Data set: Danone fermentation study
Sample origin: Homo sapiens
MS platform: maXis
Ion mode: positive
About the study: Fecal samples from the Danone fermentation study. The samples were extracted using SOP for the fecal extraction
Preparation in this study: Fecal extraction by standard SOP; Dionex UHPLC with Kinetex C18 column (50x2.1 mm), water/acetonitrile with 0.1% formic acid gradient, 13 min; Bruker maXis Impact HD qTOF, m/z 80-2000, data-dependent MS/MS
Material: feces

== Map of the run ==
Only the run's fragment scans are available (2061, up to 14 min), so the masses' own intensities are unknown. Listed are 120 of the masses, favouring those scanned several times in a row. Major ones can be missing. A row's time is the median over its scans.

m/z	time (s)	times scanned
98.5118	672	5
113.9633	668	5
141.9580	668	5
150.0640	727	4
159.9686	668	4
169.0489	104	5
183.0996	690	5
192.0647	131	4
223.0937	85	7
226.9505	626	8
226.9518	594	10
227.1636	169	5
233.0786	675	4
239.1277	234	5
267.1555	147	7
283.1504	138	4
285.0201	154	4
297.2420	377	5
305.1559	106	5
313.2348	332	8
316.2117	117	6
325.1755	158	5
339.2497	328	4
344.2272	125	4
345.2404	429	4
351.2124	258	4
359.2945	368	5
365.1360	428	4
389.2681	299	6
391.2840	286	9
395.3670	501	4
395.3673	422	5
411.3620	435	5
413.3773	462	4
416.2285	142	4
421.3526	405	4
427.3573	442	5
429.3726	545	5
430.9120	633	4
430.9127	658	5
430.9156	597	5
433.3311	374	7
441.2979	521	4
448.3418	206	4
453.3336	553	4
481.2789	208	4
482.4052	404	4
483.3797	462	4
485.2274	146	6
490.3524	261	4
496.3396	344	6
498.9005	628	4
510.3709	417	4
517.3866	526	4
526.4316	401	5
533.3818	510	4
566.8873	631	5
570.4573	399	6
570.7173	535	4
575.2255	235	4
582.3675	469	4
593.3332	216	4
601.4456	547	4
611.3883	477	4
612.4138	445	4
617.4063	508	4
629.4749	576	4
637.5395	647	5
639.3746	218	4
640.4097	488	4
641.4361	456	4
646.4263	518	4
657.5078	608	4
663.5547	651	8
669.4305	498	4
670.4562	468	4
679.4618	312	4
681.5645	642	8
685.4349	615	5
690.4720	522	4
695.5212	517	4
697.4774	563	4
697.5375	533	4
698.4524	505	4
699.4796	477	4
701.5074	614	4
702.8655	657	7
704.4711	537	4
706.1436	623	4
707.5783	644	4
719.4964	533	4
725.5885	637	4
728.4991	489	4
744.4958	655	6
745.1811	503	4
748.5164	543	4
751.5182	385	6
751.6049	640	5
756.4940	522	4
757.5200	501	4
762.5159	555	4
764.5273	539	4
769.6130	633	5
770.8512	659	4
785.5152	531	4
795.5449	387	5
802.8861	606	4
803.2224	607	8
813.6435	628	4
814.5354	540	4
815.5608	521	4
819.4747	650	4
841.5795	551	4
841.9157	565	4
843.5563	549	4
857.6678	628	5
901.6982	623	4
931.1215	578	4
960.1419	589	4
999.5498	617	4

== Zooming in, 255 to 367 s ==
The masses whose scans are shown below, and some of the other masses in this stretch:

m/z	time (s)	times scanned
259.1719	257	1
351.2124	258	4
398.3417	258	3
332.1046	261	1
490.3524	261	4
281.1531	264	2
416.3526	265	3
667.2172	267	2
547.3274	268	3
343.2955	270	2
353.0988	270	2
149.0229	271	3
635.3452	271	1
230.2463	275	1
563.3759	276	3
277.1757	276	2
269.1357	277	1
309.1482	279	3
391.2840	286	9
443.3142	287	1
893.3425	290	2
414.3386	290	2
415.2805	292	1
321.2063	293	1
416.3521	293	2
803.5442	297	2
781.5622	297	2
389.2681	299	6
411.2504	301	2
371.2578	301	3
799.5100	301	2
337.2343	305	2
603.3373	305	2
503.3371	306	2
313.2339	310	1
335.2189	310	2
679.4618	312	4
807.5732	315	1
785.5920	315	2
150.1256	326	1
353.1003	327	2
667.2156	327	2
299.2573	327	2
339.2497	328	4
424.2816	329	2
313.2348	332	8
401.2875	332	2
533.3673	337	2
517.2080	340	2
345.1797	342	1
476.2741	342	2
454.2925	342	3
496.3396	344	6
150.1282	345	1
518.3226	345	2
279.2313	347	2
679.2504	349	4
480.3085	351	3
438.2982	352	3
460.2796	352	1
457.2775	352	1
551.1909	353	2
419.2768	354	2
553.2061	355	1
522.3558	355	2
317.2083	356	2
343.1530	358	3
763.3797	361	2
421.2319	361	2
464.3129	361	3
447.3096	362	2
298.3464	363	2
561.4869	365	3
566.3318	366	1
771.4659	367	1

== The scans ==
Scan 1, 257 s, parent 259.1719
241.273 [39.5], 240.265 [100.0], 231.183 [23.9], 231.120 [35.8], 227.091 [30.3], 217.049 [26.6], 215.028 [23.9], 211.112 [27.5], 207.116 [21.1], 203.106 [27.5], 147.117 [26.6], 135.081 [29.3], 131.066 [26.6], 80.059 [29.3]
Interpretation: Formula: undetermined. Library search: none.

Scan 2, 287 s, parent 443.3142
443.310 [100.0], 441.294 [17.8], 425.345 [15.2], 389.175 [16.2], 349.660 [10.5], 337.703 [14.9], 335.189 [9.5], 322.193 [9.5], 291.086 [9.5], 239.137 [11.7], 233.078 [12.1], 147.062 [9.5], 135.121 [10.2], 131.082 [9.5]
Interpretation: Tentative composition C26H44NaO4+. This ion alone may not settle the call.

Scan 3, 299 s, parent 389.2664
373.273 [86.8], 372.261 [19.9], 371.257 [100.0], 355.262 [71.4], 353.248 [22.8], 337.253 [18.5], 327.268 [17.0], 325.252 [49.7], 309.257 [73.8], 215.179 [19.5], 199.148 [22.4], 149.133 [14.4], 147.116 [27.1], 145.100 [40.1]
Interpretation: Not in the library, but it fragments like methyl (3alpha)-3-hydroxy-12-oxocholan-24-oate (COC(=O)CCC(C)C1CCC2C3CCC4CC(O)CCC4(C)C3CC(=O)C12C) offset by -16.0313 = -CH4. That gives C24H36O4 ([M+H]+). The formula is firmer than the structure.
Peak assignments: 145.100 = C11H13+; 147.116 = C11H15+; 149.133 = C11H17+; 199.148 = C15H19+; 215.179 = C16H23+; 309.257 = C23H33+ (CH4O4 lost); 327.268 = C23H35O+ (CH2O3 lost); 353.248 = C24H33O2+ (2 H2O lost); 371.257 = C24H35O3+ (H2O lost)

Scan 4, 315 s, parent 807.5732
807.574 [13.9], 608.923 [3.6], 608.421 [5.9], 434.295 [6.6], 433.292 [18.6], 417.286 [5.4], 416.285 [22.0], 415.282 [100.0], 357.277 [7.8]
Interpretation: Composition C48H80NaO8+; not identified further. Confidence 1.00. Likely class: Steroids and steroid derivatives.

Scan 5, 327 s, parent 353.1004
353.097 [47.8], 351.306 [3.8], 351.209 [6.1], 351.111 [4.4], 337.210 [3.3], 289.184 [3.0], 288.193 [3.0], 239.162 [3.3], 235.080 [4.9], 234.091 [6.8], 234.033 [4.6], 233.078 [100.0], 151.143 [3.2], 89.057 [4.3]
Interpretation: Likely formula C18H18O6 ([M+Na]+, ion C18H18NaO6+). A better scan would help confirm this. Confidence 0.91.
Possible structures for C18H18O6 [M+Na]+ (probability): 4-(2-hydroxybenzoyl)oxybutyl 2-hydroxybenzoate, O=C(OCCCCOC(=O)c1ccccc1O)c1ccccc1O (in silico): 0.14; 3-(2-hydroxybenzoyl)oxybutyl 2-hydroxybenzoate, CC(CCOC(=O)c1ccccc1O)OC(=O)c1ccccc1O: 0.05; other: 0.81
Peak assignments: 233.078 = C11H14NaO4+; 353.097 = C18H18NaO6+ (precursor)

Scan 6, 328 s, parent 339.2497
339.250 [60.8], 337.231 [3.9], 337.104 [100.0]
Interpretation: Tentative composition C18H36NaO4+. Much of the strong signal is not assigned to this ion.

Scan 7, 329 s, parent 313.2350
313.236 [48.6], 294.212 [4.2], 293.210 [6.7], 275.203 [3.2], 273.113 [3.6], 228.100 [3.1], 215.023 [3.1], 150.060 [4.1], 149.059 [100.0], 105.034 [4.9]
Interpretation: Tentative composition C18H33O4+. A better scan would help confirm this. Confidence 0.83.
Peak assignments: 105.034 = C7H5O+; 149.059 = C9H9O2+; 313.236 = C18H33O4+ (precursor)

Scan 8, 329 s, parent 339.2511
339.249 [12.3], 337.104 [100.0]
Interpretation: Tentative composition C18H36NaO4+. Much of the strong signal is not assigned to this ion.

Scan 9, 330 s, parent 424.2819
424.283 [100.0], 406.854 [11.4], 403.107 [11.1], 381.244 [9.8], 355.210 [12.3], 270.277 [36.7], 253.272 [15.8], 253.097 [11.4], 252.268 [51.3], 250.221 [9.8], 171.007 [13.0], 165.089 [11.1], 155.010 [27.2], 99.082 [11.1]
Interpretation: Tentative composition C20H43NO6P+. A better scan would help confirm this.

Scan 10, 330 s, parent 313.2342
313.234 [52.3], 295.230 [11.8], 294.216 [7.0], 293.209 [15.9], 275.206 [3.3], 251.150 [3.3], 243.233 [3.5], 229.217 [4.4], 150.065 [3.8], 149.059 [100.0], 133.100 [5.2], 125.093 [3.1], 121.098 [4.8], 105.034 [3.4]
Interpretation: Tentative composition C16H34NaO4+. This ion alone may not settle the call.

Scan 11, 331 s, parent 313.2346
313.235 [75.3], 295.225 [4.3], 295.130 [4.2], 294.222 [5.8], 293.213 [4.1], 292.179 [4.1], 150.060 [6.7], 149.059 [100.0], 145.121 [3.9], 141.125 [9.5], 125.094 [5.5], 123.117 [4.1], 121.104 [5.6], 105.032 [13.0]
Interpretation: Composition C16H34NaO4+; not identified further. This ion alone may not settle the call.

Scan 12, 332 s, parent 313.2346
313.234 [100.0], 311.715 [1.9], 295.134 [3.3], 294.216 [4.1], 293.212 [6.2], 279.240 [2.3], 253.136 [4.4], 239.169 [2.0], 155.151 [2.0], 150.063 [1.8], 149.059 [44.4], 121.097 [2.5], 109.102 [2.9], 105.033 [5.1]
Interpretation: Composition C16H34NaO4+; not identified further. This ion alone may not settle the call.

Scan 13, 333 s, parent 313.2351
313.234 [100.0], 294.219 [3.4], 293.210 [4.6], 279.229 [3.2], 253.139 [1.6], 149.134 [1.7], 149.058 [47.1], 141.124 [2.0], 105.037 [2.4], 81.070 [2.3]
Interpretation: Tentative composition C18H33O4+. A better scan would help confirm this. Confidence 0.77.
Peak assignments: 81.070 = C6H9+; 149.058 = C9H9O2+; 313.234 = C18H33O4+ (precursor)

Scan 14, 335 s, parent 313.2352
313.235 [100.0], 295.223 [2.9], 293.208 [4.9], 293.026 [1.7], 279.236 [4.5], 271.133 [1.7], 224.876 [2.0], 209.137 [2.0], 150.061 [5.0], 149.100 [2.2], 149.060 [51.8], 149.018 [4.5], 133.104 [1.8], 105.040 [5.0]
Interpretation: Tentative composition C18H33O4+. A better scan would help confirm this. Confidence 0.74.
Peak assignments: 149.060 = C9H9O2+; 313.235 = C18H33O4+ (precursor)

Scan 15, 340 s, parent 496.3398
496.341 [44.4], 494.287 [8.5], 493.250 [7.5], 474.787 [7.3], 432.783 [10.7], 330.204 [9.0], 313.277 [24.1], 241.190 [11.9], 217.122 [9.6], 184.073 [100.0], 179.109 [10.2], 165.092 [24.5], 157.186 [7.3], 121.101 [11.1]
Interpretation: Tentative composition C24H51NO7P+. Confidence 0.86.
Peak assignments: 121.101 = C9H13+; 184.073 = C5H15NO4P+; 217.122 = C14H17O2+; 313.277 = C22H35N+•; 330.204 = C13H33NO6P+; 496.341 = C24H51NO7P+ (precursor)

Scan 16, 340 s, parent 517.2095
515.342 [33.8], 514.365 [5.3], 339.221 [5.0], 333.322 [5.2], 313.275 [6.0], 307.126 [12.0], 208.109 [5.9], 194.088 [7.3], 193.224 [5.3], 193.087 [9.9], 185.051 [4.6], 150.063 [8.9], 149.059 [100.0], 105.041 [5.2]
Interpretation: Tentative composition C27H33O10+. A better scan would help confirm this. Confidence 0.71.
Peak assignments: 149.059 = C9H9O2+

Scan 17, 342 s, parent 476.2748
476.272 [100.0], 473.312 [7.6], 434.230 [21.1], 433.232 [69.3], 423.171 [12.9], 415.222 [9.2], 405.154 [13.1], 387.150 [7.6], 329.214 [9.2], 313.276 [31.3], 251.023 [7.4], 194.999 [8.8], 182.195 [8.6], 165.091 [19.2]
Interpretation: Tentatively the lipid LPE 16:0 (C21H44NO7P, [M+Na]+).

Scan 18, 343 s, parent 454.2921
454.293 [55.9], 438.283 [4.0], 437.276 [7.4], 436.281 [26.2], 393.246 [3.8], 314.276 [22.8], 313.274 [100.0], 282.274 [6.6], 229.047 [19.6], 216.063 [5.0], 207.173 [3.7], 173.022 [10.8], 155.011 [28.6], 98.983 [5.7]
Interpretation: Comes out with scan 17, and the two masses fit one molecule, C21H44NO7P, as [M+Na]+ there and [M+H]+ here. Level 3: LPE 16:0 | C21H44NO7P | [M+H]+.
Peak assignments: 155.011 = C3H8O5P+; 216.063 = C5H15NO6P+; 229.047 = C6H14O7P+; 313.274 = C19H37O3+; 436.281 = C21H43NO6P+ (H2O lost); 454.293 = C21H45NO7P+ (precursor)

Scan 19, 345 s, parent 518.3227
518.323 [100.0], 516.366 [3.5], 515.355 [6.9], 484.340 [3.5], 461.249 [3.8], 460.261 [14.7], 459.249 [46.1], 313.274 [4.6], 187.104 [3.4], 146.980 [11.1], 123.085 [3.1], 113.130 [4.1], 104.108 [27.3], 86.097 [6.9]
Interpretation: Likely the lipid LPC 16:0 (C24H50NO7P, [M+Na]+).

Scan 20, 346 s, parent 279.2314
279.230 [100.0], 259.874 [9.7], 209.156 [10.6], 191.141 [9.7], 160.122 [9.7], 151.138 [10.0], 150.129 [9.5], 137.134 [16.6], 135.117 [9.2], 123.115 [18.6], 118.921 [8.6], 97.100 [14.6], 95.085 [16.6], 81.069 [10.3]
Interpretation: Composition C18H31O2+; not identified further. A better scan would help confirm this.

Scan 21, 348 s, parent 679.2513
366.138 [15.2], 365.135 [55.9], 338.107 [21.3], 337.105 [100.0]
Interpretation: Tentative composition C38H40NaO10+. This ion alone may not settle the call. Confidence 0.60.

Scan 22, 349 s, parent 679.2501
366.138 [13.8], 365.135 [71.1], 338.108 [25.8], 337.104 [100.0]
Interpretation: Tentative composition C38H40NaO10+. This ion alone may not settle the call. Confidence 0.62.
Peak assignments: 365.135 = C20H22NaO5+

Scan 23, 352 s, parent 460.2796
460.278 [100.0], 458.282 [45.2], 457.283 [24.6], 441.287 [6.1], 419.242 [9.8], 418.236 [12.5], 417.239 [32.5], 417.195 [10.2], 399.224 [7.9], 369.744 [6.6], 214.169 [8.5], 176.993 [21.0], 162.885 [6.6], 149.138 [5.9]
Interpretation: Composition C21H44NNaO6P+; not identified further. This ion alone may not settle the call.

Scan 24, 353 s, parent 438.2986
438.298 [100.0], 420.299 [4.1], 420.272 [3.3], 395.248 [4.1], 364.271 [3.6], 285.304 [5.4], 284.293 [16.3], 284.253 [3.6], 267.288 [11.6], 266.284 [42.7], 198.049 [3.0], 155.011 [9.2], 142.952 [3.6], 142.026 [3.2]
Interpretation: Tentatively the lipid LPE O-16:1 (C21H44NO6P, [M+H]+). Confidence 0.65.
Peak assignments: 142.026 = C2H9NO4P+; 266.284 = C18H36N+; 284.293 = C18H38NO+; 438.298 = C21H45NO6P+ (precursor)

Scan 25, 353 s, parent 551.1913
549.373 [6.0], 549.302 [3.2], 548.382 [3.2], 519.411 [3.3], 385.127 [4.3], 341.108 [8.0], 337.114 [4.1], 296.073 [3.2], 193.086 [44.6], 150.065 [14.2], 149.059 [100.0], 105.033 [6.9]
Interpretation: Likely formula C30H30O10 ([M+H]+, ion C30H31O10+). A better scan would help confirm this. Confidence 0.78.
Possible structures for C30H30O10 [M+H]+ (probability): O=C(OCCOCCOC(=O)c1ccccc1C(=O)OCCOCCOC(=O)c1ccccc1)c1ccccc1 (in silico): 0.14; other: 0.86
Peak assignments: 105.033 = C7H5O+; 149.059 = C9H9O2+; 193.086 = C11H13O3+; 385.127 = C21H21O7+

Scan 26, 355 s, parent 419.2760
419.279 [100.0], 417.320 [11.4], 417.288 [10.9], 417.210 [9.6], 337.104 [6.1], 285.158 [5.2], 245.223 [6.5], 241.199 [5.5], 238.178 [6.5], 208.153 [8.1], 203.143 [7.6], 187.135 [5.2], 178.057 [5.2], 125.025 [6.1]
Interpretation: Tentative composition C25H39O5+. A better scan would help confirm this.

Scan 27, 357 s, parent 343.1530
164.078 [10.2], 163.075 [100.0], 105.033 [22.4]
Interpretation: Likely Di(propylene glycol) dibenzoate, CC(COCC(C)OC(=O)c1ccccc1)OC(=O)c1ccccc1 or a close isomer (C20H22O5, [M+H]+). Confidence 0.84. Likely class: Benzene and substituted derivatives.
Possible structures for C20H22O5 [M+H]+ (probability): Di(propylene glycol) dibenzoate, CC(COCC(C)OC(=O)c1ccccc1)OC(=O)c1ccccc1: 0.34; 2-(2-benzoyloxypropoxy)propyl benzoate, CC(COC(=O)c1ccccc1)OCC(C)OC(=O)c1ccccc1: 0.11; 3-(3-benzoyloxypropoxy)propyl benzoate, O=C(OCCCOCCCOC(=O)c1ccccc1)c1ccccc1: 0.10; 2-(1-benzoyloxypropan-2-yloxy)propyl benzoate, CC(COC(=O)c1ccccc1)OC(C)COC(=O)c1ccccc1: 0.09; other: 0.36
Peak assignments: 105.033 = C7H5O+; 163.075 = C10H11O2+

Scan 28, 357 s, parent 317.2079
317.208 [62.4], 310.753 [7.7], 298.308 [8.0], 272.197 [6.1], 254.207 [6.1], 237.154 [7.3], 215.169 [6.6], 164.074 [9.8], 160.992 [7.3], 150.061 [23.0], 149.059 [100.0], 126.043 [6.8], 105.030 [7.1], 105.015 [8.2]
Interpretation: Tentative composition C18H30NaO3+. A better scan would help confirm this. Confidence 0.84.
Peak assignments: 105.030 = C5H6NaO+; 149.059 = C9H9O2+; 317.208 = C18H30NaO3+ (precursor)

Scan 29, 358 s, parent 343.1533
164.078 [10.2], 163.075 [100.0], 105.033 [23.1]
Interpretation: Likely Di(propylene glycol) dibenzoate, CC(COCC(C)OC(=O)c1ccccc1)OC(=O)c1ccccc1 or a close isomer (C20H22O5, [M+H]+). Confidence 0.84. Likely class: Benzene and substituted derivatives.
Possible structures for C20H22O5 [M+H]+ (probability): Di(propylene glycol) dibenzoate, CC(COCC(C)OC(=O)c1ccccc1)OC(=O)c1ccccc1: 0.34; 2-(2-benzoyloxypropoxy)propyl benzoate, CC(COC(=O)c1ccccc1)OCC(C)OC(=O)c1ccccc1: 0.11; 3-(3-benzoyloxypropoxy)propyl benzoate, O=C(OCCCOCCCOC(=O)c1ccccc1)c1ccccc1: 0.10; 2-(1-benzoyloxypropan-2-yloxy)propyl benzoate, CC(COC(=O)c1ccccc1)OC(C)COC(=O)c1ccccc1: 0.09; other: 0.36
Peak assignments: 105.033 = C7H5O+; 163.075 = C10H11O2+

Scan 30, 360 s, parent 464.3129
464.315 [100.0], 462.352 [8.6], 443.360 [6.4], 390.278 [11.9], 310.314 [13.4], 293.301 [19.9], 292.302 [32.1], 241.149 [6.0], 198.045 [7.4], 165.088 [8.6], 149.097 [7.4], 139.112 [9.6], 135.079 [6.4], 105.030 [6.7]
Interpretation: Composition C23H47NO6P+; not identified further. A better scan would help confirm this.

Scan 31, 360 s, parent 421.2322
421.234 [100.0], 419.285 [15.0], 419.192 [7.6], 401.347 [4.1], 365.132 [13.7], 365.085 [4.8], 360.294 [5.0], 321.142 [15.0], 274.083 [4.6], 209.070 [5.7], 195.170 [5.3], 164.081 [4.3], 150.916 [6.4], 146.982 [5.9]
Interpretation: Tentatively Tri(butoxyethyl)phosphate, CCCCOCCOP(=O)(OCCOCCCC)OCCOCCCC (C18H39O7P, [M+Na]+).

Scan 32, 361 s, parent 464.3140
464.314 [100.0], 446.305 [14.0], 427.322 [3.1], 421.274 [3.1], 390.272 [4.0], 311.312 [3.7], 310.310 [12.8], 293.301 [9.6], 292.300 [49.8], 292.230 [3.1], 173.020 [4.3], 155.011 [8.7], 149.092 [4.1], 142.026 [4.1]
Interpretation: Tentatively the lipid LPE O-18:2 (C23H46NO6P, [M+H]+). A better scan would help confirm this. Confidence 0.69.
Peak assignments: 142.026 = C2H9NO4P+; 173.020 = C3H10O6P+; 292.300 = C20H38N+; 310.310 = C20H40NO+; 464.314 = C23H47NO6P+ (precursor)

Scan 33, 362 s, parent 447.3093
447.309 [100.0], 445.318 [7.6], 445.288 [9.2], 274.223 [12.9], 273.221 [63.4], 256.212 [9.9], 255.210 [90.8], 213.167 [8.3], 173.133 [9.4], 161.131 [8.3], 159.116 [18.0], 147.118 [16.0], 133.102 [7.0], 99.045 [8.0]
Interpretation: Likely formula C27H42O5 ([M+H]+, ion C27H43O5+). Confidence 0.93.
Peak assignments: 99.045 = C5H7O2+; 133.102 = C10H13+; 159.116 = C12H15+; 161.131 = C12H17+; 173.133 = C13H17+; 255.210 = C19H27+; 273.221 = C19H29O+; 447.309 = C27H43O5+ (precursor)

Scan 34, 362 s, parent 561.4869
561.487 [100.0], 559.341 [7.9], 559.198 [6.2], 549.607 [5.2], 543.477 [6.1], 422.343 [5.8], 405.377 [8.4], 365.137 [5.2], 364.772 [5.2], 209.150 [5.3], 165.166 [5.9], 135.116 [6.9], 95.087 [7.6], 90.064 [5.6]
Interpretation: Tentative composition C36H65O4+.

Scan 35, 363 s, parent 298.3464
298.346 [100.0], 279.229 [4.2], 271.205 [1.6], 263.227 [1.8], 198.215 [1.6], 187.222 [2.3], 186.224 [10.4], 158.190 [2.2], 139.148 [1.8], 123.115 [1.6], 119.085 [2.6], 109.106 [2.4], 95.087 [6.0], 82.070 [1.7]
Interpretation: Tentative composition C20H44N+.

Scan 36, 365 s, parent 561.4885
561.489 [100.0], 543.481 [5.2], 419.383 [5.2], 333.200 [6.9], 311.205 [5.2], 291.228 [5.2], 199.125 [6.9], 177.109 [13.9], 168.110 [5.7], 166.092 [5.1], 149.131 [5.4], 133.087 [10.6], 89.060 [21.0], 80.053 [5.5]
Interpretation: Tentative composition C36H65O4+.

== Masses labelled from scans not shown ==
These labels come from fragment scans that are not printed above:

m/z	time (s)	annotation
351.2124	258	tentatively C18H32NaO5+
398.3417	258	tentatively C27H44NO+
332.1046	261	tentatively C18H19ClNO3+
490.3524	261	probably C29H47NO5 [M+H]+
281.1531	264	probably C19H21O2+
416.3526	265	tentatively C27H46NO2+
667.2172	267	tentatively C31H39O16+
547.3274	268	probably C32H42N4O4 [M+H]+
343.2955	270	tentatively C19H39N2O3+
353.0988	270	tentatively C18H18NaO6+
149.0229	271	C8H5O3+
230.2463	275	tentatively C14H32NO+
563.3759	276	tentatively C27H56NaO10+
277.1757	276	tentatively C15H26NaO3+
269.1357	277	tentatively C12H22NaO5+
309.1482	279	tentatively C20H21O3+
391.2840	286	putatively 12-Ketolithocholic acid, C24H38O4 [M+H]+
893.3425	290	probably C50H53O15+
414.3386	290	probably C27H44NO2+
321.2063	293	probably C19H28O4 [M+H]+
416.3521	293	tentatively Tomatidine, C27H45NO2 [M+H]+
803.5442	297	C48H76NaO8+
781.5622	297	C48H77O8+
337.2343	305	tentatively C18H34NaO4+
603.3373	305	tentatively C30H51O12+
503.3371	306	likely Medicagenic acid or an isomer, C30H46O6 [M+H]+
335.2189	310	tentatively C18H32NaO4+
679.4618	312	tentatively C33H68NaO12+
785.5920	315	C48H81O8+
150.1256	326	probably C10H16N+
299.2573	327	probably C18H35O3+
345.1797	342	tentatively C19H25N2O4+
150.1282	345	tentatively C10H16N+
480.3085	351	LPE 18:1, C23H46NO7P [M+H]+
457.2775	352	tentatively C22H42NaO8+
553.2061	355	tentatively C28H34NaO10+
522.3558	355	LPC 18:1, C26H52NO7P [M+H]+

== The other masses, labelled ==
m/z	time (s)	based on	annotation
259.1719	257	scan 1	no label
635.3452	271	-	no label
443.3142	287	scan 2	tentatively C26H44NaO4+
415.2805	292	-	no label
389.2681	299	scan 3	probably C24H36O4 [M+H]+
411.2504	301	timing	probably [M+Na]+ of the molecule that gives 389.2681 (C24H36O4)
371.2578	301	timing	probably [M+H-H2O]+ of the molecule that gives 389.2681 (C24H36O4)
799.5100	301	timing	probably [2M+Na]+ of the molecule that gives 389.2681 (C24H36O4)
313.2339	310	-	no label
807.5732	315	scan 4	C48H80NaO8+
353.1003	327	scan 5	probably C18H18O6 [M+Na]+
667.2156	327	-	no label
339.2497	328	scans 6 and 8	tentatively C18H36NaO4+ (the spectrum may be mixed)
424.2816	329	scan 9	tentatively C20H43NO6P+
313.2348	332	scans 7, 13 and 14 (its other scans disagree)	tentatively C18H33O4+
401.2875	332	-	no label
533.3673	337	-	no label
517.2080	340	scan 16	tentatively C27H33O10+
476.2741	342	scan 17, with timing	probably [M+Na]+ of the molecule that gives 454.2925 (LPE 16:0)
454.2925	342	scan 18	LPE 16:0, C21H44NO7P [M+H]+
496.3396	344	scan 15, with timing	probably [M+H]+ of the molecule that gives 518.3226 (likely LPC 16:0)
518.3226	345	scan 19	likely LPC 16:0, C24H50NO7P [M+Na]+
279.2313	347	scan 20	probably C18H31O2+
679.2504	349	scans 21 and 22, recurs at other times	tentatively C38H40NaO10+ (perhaps background, or a peak's tail)
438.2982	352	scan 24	tentatively LPE O-16:1, C21H44NO6P [M+H]+
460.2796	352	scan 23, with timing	probably [M+Na]+ of the molecule that gives 438.2982 (tentatively LPE O-16:1)
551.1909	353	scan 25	probably C30H30O10 [M+H]+
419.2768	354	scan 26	tentatively C25H39O5+
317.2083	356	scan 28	tentatively C18H30NaO3+
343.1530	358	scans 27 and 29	likely Di(propylene glycol) dibenzoate or an isomer, C20H22O5 [M+H]+, usually a lab contaminant
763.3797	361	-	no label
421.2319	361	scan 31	tentatively Tri(butoxyethyl)phosphate, C18H39O7P [M+Na]+, usually a lab contaminant
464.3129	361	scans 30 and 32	tentatively LPE O-18:2, C23H46NO6P [M+H]+
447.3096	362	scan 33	probably C27H42O5 [M+H]+
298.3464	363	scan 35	tentatively C20H44N+
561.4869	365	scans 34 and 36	tentatively C36H65O4+
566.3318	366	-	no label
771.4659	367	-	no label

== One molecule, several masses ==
- At 299 s, 4 masses probably come from one molecule, C24H36O4: 389.2681 [M+H]+, 411.2504 [M+Na]+, 371.2578 [M+H-H2O]+ and 799.5100 [2M+Na]+.
- At 342 s, 2 masses probably come from one molecule, LPE 16:0 (C21H44NO7P): 454.2925 [M+H]+ and 476.2741 [M+Na]+.
- At 345 s, 2 masses probably come from one molecule, likely LPC 16:0 (C24H50NO7P): 518.3226 [M+Na]+ and 496.3396 [M+H]+.
- At 352 s, 2 masses probably come from one molecule, tentatively LPE O-16:1 (C21H44NO6P): 438.2982 [M+H]+ and 460.2796 [M+Na]+.